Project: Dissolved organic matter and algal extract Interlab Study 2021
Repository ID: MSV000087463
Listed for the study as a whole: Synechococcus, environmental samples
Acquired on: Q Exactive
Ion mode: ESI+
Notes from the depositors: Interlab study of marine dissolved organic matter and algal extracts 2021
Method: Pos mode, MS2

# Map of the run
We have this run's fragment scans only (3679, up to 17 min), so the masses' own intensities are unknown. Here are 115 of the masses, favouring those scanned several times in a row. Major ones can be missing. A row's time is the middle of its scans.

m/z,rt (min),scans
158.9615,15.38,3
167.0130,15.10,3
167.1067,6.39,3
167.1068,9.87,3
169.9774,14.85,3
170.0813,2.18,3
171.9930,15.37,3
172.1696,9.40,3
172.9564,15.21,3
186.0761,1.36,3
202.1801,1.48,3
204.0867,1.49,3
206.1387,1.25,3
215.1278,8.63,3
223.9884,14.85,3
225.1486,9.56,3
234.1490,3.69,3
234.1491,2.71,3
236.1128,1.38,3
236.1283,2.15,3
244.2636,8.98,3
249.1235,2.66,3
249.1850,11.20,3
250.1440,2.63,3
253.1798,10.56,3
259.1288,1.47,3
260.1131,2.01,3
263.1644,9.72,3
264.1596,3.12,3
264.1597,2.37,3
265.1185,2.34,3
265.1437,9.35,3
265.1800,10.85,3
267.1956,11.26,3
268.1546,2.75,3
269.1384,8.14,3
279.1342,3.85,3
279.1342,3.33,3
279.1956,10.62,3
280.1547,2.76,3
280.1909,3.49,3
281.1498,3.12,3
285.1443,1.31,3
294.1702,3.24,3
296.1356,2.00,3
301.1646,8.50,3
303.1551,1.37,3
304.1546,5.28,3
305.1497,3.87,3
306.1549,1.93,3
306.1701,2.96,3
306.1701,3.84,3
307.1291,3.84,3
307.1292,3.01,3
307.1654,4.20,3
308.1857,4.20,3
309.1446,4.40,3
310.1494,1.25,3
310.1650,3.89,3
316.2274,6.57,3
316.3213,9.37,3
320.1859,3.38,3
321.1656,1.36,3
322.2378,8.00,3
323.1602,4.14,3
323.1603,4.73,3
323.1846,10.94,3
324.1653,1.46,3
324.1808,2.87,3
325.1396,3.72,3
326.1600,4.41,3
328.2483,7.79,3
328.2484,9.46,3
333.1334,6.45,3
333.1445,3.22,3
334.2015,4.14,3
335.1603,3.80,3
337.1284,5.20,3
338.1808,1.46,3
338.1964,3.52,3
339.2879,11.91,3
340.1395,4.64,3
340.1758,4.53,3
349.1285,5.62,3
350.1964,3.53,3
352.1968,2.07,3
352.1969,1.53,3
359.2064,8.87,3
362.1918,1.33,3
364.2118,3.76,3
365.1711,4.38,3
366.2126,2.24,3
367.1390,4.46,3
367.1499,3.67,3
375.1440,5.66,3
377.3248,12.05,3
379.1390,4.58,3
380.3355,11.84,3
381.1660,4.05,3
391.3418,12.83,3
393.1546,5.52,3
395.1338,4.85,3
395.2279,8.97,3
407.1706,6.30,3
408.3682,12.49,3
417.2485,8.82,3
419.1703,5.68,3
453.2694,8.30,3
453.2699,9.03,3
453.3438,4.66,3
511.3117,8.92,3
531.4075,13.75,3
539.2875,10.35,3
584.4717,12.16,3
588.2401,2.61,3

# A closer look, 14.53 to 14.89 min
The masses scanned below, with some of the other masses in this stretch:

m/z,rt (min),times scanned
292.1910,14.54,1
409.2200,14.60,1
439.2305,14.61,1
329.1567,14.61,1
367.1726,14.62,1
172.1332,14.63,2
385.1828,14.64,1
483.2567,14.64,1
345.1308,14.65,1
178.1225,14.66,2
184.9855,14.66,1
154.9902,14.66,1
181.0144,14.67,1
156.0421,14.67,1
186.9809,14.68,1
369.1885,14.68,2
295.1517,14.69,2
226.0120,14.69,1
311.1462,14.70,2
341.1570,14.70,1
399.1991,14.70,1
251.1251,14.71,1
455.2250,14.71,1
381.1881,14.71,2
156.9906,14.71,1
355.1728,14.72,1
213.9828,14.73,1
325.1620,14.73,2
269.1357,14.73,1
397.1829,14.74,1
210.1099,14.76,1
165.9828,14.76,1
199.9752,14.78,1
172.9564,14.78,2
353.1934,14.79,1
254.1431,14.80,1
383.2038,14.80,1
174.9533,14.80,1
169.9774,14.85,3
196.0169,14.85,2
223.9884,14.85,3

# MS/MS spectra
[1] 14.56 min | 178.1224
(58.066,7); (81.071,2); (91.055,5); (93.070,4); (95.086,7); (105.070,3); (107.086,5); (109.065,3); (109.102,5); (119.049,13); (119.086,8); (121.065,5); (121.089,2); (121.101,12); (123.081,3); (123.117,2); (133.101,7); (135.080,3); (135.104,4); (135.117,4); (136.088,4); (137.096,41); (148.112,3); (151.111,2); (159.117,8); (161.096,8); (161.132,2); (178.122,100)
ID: Ion formula C11H16NO+; adduct and structure open.
Assigned peaks:
- 178.122 precursor
- 161.096 C11H13O+
- 151.111 C10H15O+
- 148.112 C10H14N+
- 137.096 C9H13O+
- 136.088 C9H12O+•
- 135.117 C10H15+
- 135.080 C9H11O+
- 123.117 C9H15+
- 121.065 C8H9O+
- 119.086 C9H11+
- 119.049 C8H7O+
- 109.102 C8H13+
- 109.065 C7H9O+
- 107.086 C8H11+
- 105.070 C8H9+
- 95.086 C7H11+
- 93.070 C7H9+
- 91.055 C7H7+
- 81.071 C6H9+
- 58.066 C3H8N+

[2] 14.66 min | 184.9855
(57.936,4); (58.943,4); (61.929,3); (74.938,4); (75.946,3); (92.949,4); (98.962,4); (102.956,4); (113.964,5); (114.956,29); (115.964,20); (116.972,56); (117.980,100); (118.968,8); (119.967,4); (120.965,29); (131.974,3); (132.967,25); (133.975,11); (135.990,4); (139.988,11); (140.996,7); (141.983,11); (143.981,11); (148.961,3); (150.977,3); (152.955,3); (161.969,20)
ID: Reads as inorganic or metal-containing ion.

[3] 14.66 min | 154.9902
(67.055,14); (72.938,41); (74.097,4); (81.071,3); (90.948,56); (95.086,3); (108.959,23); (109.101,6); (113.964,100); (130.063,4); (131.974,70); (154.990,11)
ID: Reads as inorganic or metal-containing ion.

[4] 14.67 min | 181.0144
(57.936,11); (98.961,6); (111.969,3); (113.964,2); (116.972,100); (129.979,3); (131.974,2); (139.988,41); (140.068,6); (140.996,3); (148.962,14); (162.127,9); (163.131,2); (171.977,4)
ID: Reads as inorganic or metal-containing ion.

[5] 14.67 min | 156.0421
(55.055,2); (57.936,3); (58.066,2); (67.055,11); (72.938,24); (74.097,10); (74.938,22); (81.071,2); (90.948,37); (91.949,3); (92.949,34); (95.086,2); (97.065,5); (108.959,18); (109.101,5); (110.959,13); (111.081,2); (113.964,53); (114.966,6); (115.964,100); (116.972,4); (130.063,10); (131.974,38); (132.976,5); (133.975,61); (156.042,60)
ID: Reads as inorganic or metal-containing ion.

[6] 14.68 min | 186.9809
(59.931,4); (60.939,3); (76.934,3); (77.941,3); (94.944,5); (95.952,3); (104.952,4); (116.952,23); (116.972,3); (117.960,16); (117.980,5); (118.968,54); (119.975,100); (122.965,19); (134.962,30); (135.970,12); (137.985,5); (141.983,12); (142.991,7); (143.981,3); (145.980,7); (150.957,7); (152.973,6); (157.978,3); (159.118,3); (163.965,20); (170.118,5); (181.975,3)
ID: Reads as inorganic or metal-containing ion.

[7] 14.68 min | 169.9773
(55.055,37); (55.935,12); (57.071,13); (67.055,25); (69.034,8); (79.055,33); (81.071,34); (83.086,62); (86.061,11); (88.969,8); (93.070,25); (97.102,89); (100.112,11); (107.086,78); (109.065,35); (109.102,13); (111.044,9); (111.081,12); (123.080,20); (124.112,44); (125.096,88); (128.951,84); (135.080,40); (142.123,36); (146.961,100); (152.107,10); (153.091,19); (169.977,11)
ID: Reads as inorganic or metal-containing ion. This scan alone may not settle the call.

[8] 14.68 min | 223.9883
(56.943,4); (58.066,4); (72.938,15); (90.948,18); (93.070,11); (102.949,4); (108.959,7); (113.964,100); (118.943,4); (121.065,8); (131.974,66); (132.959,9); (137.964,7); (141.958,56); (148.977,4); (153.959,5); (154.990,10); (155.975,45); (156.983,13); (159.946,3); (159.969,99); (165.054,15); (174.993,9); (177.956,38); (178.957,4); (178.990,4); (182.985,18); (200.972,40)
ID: Reads as inorganic or metal-containing ion.

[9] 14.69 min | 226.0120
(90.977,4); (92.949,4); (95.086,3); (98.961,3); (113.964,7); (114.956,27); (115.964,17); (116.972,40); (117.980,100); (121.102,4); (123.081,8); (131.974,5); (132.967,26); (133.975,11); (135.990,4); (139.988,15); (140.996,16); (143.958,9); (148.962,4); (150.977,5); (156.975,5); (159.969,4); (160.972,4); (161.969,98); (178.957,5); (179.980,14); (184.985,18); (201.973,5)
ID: Reads as inorganic or metal-containing ion.

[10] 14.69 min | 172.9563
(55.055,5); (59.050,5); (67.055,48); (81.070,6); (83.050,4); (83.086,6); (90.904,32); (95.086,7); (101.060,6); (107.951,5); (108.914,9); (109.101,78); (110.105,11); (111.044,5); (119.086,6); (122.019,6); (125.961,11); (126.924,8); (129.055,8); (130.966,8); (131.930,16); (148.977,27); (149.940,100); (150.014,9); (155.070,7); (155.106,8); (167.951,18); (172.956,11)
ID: Probably not a sample metabolite as such: iron adduct ion, FeC4H6N2Cl+. This scan alone may not settle the call.

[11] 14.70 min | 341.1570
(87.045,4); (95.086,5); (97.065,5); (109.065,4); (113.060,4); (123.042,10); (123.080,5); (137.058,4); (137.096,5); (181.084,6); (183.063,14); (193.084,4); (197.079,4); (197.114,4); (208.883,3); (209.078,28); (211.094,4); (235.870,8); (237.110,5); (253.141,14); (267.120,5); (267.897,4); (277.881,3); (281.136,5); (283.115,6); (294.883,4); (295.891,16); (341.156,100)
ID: Mass differences fit C2H4O2 to 281.136. Small ions: 113.060 C6H9O2+, 109.065 C7H9O+, 97.065 C6H9O+, 95.086 C7H11+, 87.045 C4H7O2+. No formula scored well. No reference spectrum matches.

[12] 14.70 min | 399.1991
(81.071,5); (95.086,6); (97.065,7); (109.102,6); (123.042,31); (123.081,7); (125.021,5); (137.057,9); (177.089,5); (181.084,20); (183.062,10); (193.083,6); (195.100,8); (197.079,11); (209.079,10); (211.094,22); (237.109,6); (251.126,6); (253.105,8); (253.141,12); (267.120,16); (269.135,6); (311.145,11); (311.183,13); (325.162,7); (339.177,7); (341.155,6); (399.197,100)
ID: Mass differences fit C6H10O4 to 253.141. Small ions: 109.102 C8H13+, 97.065 C6H9O+, 95.086 C7H11+, 81.071 C6H9+. No formula scored well. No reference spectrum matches.

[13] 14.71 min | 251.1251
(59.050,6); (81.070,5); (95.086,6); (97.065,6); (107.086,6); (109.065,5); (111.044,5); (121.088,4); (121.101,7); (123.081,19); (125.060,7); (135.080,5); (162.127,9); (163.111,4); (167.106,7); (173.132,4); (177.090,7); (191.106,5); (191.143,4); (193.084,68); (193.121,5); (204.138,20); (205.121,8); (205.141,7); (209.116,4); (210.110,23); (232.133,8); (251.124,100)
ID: Mass differences fit CH2O2 to 205.121. Small ions: 107.086 C8H11+, 97.065 C6H9O+, 95.086 C7H11+, 81.070 C6H9+, 59.050 C3H7O+. No formula scored well. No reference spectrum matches.

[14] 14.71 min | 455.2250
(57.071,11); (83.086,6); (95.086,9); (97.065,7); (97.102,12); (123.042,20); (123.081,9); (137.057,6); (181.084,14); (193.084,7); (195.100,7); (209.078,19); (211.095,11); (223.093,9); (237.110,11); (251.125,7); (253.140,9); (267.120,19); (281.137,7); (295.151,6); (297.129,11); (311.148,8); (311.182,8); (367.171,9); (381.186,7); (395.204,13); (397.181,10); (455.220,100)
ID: Mass differences fit C2H4O2 to 395.204. Small ions: 97.102 C7H13+, 97.065 C6H9O+, 95.086 C7H11+, 83.086 C6H11+, 57.071 C4H9+. No formula scored well. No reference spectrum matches.

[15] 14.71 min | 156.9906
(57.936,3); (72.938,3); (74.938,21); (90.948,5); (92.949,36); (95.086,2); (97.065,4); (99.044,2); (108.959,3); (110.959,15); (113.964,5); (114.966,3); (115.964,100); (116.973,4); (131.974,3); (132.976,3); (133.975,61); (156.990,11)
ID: Reads as inorganic or metal-containing ion.

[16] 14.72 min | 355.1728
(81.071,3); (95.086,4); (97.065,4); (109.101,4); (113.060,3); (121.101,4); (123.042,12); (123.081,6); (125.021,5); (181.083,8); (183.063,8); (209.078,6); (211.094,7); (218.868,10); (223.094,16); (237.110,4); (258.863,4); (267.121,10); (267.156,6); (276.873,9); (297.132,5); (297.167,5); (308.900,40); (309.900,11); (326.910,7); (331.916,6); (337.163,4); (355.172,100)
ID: Likely formula C16H28O7 ([M+Na]+, ion C16H28NaO7+).

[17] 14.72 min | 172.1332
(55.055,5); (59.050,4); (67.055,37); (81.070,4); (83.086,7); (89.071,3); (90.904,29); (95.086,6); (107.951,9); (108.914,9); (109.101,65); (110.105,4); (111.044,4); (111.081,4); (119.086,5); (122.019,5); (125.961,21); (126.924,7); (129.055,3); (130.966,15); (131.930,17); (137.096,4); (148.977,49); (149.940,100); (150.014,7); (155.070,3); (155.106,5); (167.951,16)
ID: Likely formula C9H14O2 ([M+NH4]+, ion C9H18NO2+). Some main peaks are unassigned, so the spectrum may be mixed.

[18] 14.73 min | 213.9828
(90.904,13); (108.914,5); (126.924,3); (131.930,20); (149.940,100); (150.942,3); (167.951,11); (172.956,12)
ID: Reads as inorganic or metal-containing ion.

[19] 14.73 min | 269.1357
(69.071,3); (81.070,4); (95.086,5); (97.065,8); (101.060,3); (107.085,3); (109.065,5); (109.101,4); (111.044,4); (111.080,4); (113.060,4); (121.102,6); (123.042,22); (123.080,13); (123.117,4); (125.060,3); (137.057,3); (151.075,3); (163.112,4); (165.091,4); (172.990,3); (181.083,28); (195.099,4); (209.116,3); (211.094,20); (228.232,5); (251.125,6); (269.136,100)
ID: Likely formula C12H22O5 ([M+Na]+, ion C12H22NaO5+).
Assigned peaks:
- 269.136 precursor
- 251.125 C12H20NaO4+
- 211.094 C9H16NaO4+
- 209.116 C10H18NaO3+
- 195.099 C9H16NaO3+
- 181.083 C8H14NaO3+
- 165.091 C10H13O2+
- 163.112 C11H15O+
- 137.057 C6H10NaO2+
- 125.060 C7H9O2+
- 123.117 C9H15+
- 123.042 C5H8NaO2+
- 113.060 C6H9O2+
- 111.080 C7H11O+
- 111.044 C6H7O2+
- 109.101 C8H13+
- 109.065 C7H9O+
- 107.085 C8H11+
- 101.060 C5H9O2+
- 97.065 C6H9O+
- 95.086 C7H11+
- 81.070 C6H9+
- 69.071 C5H9+

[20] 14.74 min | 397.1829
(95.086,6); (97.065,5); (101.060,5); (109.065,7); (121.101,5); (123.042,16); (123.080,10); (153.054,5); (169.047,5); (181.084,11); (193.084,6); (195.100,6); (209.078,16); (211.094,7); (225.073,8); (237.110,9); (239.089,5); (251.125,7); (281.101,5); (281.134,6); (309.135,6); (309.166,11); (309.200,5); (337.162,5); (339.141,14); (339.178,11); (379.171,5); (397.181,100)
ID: Mass differences fit C2H4O2 to 337.162, C6H10O4 to 251.125. Small ions: 109.065 C7H9O+, 101.060 C5H9O2+, 97.065 C6H9O+, 95.086 C7H11+. No formula scored well. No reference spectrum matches.

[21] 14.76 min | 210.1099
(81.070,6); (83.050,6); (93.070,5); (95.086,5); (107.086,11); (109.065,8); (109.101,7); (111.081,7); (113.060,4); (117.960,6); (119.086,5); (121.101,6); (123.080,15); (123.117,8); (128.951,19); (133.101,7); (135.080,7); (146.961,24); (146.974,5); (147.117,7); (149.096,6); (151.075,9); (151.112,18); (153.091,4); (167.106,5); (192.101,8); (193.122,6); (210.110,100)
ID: Ion formula C9H17NNaO3+; adduct and structure open. Another ion of the same compound would help confirm this.

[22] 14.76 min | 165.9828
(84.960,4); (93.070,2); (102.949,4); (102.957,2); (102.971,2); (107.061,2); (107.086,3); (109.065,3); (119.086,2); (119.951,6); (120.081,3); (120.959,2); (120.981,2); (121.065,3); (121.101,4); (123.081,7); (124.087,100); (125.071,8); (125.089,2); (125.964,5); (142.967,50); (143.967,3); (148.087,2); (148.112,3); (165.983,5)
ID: Reads as inorganic or metal-containing ion. This scan alone may not settle the call.

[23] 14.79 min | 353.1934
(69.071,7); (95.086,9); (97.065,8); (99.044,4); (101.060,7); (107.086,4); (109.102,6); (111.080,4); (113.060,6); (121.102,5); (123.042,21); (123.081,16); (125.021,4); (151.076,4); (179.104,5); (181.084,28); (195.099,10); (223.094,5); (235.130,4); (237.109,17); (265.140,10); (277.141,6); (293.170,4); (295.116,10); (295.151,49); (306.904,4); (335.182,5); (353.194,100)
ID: Likely formula C17H30O6 ([M+Na]+, ion C17H30NaO6+).
Assigned peaks:
- 353.194 precursor
- 295.151 C14H24NaO5+
- 295.116 C13H20NaO6+
- 277.141 C14H22NaO4+
- 223.094 C10H16NaO4+
- 195.099 C9H16NaO3+
- 181.084 C8H14NaO3+
- 179.104 C9H16NaO2+
- 151.076 C9H11O2+
- 125.021 C4H6NaO3+
- 123.042 C5H8NaO2+
- 113.060 C6H9O2+
- 111.080 C7H11O+
- 109.102 C8H13+
- 107.086 C8H11+
- 101.060 C5H9O2+
- 99.044 C5H7O2+
- 97.065 C6H9O+
- 95.086 C7H11+
- 69.071 C5H9+

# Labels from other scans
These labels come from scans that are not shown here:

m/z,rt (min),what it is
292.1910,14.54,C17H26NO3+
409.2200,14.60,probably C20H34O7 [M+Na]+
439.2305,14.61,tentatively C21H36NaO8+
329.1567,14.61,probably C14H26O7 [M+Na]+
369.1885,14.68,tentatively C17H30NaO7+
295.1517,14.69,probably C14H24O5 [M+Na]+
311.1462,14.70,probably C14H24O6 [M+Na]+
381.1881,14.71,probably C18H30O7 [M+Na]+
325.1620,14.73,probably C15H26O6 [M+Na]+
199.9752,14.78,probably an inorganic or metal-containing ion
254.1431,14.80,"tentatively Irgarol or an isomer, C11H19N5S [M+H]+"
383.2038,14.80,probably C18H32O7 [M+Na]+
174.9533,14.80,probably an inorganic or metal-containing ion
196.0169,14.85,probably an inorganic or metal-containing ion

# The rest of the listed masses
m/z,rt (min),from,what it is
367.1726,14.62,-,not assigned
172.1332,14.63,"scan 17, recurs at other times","probably C9H14O2 [M+NH4]+ (the spectrum may be mixed) (perhaps background, or a peak's tail)"
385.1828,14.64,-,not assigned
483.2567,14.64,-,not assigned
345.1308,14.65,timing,probably [M+K]+ of the molecule that gives 329.1567 (C14H26O7)
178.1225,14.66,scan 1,C11H16NO+
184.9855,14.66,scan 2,probably an inorganic or metal-containing ion
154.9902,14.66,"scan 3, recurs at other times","probably an inorganic or metal-containing ion (perhaps background, or a peak's tail)"
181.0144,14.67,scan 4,probably an inorganic or metal-containing ion
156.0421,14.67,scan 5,probably an inorganic or metal-containing ion
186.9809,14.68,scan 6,probably an inorganic or metal-containing ion
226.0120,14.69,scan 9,probably an inorganic or metal-containing ion
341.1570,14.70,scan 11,not assigned
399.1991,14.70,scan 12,not assigned
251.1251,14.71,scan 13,not assigned
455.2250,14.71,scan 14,not assigned
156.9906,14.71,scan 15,probably an inorganic or metal-containing ion
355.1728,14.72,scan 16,probably C16H28O7 [M+Na]+
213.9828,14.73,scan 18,probably an inorganic or metal-containing ion
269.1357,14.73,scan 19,probably C12H22O5 [M+Na]+
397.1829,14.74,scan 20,not assigned
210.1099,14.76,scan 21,probably C9H17NNaO3+
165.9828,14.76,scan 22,probably an inorganic or metal-containing ion
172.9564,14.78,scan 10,probably an iron adduct ion
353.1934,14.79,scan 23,probably C17H30O6 [M+Na]+
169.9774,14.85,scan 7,probably an inorganic or metal-containing ion
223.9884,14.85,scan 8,probably an inorganic or metal-containing ion

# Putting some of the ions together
- At 14.61 min, 2 masses probably come from one molecule, C14H26O7: 329.1567 [M+Na]+ and 345.1308 [M+K]+.